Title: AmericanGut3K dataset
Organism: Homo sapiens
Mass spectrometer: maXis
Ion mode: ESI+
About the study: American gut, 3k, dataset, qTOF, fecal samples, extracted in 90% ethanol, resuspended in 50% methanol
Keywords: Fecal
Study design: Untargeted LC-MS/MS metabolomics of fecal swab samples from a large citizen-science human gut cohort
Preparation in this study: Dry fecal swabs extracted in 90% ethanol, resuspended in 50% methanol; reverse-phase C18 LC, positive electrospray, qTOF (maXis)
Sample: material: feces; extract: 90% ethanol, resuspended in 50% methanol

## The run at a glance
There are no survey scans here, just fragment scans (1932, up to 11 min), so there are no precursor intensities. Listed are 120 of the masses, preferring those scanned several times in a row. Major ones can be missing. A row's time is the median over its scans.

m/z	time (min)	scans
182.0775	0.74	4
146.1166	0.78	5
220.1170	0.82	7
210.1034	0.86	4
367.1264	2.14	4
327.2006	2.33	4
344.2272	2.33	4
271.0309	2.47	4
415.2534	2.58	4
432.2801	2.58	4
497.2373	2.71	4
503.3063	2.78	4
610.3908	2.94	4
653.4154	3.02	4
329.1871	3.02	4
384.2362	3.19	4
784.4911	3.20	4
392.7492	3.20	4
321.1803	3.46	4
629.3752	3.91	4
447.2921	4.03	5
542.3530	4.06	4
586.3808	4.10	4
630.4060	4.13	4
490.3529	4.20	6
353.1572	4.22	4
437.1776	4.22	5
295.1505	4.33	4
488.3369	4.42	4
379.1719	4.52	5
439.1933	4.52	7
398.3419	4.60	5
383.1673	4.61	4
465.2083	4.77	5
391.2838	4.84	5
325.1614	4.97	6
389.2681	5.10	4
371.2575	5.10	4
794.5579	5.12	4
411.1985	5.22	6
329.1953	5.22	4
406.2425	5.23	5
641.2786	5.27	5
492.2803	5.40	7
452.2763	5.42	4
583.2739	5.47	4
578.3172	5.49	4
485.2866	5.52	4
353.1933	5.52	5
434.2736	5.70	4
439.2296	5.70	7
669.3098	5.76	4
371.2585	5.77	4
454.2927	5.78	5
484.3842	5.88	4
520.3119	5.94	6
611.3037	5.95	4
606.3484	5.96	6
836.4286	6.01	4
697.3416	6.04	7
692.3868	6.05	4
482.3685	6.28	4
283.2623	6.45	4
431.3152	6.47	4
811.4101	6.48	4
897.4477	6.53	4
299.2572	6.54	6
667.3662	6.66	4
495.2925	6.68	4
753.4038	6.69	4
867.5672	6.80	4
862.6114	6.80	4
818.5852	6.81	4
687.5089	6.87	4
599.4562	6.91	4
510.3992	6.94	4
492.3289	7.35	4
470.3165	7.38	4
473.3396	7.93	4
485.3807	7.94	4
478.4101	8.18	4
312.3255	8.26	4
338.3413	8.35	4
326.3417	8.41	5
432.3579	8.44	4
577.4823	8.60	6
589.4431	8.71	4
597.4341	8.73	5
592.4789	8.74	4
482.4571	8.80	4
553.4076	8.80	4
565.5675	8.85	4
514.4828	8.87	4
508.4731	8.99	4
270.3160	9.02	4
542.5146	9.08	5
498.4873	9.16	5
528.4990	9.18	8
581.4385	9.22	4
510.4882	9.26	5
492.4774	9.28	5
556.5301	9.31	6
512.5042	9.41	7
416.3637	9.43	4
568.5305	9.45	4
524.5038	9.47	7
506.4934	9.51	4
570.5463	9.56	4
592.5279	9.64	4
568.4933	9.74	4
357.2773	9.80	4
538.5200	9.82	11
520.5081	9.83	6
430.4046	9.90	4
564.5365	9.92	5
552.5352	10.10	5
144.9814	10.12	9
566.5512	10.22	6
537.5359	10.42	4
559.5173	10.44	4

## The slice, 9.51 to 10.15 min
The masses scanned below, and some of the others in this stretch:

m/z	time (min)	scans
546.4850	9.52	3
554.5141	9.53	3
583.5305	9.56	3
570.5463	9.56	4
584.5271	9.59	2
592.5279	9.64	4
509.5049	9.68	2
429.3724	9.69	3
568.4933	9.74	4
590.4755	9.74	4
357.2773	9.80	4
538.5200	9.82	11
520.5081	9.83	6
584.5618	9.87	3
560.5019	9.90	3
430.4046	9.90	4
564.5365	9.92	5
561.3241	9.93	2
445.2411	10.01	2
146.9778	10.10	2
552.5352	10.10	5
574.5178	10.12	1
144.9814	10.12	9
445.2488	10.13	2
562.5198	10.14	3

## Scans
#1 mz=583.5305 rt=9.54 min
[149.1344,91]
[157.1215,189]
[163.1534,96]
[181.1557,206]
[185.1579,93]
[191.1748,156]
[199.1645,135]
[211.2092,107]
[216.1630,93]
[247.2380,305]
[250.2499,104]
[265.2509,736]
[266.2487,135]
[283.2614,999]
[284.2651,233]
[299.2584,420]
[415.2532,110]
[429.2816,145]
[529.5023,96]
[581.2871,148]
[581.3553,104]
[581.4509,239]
Assigned product ions: 283.2614 C18H35O2+, 265.2509 C18H33O+, 157.1215 C9H17O2+. Likely formula C36H70O5 ([M+H]+, ion C36H71O5+).

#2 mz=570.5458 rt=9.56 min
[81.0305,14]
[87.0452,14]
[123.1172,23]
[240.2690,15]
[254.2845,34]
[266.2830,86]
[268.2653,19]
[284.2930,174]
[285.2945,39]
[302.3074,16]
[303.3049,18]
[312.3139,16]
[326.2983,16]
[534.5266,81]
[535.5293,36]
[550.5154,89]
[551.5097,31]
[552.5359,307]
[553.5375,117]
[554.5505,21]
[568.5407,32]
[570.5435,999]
Composition C35H72NO4+; not identified further. A better scan would help confirm this.

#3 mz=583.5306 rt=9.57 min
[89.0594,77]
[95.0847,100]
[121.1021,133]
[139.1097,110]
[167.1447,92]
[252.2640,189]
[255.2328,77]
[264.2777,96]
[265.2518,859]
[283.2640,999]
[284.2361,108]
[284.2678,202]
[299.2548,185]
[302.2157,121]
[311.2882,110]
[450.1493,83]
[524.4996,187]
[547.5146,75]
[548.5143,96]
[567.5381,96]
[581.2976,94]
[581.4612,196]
Peaks explained: 299.2548 C18H35O3+, 265.2518 C18H33O+. Likely formula C36H70O5 ([M+H]+, ion C36H71O5+).

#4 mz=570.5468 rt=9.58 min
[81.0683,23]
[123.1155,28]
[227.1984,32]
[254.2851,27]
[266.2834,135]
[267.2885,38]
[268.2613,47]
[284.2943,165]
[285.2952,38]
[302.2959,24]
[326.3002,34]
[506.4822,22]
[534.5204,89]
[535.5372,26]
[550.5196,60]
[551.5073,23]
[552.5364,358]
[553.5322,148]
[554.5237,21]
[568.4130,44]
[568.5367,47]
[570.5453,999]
Precursor loses 2 H2O to 534.5204. Composition C35H72NO4+; not identified further. A better scan would help confirm this.

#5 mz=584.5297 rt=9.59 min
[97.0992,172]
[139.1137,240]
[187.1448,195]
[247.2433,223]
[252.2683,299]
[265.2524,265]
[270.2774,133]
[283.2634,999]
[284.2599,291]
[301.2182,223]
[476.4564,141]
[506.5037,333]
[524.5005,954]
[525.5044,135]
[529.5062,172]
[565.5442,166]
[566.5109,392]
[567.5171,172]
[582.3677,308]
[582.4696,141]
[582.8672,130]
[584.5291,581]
Formula: undetermined. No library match.

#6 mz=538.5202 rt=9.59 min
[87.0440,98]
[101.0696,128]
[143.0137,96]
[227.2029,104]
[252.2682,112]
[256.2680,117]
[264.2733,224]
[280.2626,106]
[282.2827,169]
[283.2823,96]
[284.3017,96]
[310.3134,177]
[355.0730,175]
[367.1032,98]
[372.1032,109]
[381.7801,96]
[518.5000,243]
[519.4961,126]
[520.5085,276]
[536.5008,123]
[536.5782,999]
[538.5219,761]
Small ions: 101.0696 C4H9N2O+, 87.0440 C4H7O2+. Formula: undetermined. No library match.

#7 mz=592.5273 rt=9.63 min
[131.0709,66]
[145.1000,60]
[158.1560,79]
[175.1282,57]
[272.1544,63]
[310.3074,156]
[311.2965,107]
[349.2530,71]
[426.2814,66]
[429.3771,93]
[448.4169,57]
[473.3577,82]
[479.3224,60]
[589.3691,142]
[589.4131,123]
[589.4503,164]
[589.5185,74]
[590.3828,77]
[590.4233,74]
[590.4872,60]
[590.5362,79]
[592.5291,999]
Tentative composition C37H70NO4+. A better scan would help confirm this.

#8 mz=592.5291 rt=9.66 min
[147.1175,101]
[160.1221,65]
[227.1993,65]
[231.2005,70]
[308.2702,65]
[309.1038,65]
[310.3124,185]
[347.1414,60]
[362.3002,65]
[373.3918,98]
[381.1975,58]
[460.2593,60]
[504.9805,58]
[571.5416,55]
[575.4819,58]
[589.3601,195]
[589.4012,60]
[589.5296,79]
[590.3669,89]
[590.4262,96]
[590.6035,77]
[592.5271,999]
Tentative composition C37H70NO4+. A better scan would help confirm this.

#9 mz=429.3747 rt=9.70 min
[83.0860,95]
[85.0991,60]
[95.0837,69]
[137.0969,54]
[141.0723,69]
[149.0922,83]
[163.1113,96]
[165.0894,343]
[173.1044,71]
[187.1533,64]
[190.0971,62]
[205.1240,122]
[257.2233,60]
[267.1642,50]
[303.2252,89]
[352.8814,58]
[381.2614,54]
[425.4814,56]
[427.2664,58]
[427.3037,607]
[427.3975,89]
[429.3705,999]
Composition C29H49O2+; not identified further. A better scan would help confirm this.

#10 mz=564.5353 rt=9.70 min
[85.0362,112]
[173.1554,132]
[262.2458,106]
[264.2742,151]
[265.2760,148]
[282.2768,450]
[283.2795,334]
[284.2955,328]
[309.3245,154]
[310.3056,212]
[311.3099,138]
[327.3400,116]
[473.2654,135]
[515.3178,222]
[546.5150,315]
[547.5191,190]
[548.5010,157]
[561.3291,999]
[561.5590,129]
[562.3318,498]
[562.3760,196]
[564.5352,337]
Tentative composition C36H70NO3+. Some main peaks are unassigned, so the spectrum may be mixed.

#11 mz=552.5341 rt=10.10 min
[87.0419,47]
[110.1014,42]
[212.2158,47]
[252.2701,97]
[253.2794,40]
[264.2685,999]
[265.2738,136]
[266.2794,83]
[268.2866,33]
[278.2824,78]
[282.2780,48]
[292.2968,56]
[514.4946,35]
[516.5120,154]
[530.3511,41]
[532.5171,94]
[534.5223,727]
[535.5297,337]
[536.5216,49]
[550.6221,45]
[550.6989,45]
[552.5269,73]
Fragment formulas: 534.5223 C35H68NO2+, 516.5120 C35H66NO+, 292.2968 C20H38N+, 278.2824 C19H36N+. Level 3: Cer 18:1;O2/17:0 | C35H69NO3 | [M+H]+.

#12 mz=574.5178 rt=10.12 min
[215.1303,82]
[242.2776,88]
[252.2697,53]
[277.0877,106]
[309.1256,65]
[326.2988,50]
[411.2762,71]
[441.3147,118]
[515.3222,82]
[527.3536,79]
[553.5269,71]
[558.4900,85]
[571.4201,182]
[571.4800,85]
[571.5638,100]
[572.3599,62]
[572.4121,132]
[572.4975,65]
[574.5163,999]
Elutes with scan 11, and the two masses fit one molecule, C35H69NO3, as [M+H]+ there and [M+Na]+ here. The ion is then C35H69NNaO3+.

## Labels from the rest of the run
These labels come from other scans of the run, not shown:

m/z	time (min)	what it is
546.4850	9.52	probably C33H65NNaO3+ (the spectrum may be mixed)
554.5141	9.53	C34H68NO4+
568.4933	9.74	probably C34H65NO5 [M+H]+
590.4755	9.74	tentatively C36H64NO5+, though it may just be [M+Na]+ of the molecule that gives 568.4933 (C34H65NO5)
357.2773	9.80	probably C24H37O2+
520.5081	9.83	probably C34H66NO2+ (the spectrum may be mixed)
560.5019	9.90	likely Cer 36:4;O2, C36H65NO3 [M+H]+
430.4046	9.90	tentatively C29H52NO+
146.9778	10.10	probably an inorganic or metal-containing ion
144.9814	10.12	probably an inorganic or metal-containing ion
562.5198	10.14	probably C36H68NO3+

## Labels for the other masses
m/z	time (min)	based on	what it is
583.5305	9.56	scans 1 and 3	probably C36H70O5 [M+H]+
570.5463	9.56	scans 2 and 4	probably C35H72NO4+
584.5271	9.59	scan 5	unassigned
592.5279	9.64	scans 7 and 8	tentatively C37H70NO4+
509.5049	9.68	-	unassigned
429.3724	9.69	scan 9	probably C29H49O2+
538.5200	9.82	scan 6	unassigned
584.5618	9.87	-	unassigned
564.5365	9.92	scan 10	tentatively C36H70NO3+ (the spectrum may be mixed)
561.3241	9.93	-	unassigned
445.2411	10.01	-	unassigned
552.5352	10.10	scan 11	Cer 18:1;O2/17:0, C35H69NO3 [M+H]+
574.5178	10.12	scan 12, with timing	probably [M+Na]+ of the molecule that gives 552.5352 (Cer 18:1;O2/17:0)
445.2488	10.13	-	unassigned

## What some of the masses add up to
- At 10.10 min, 2 masses probably come from one molecule, Cer 18:1;O2/17:0 (C35H69NO3): 552.5352 [M+H]+ and 574.5178 [M+Na]+.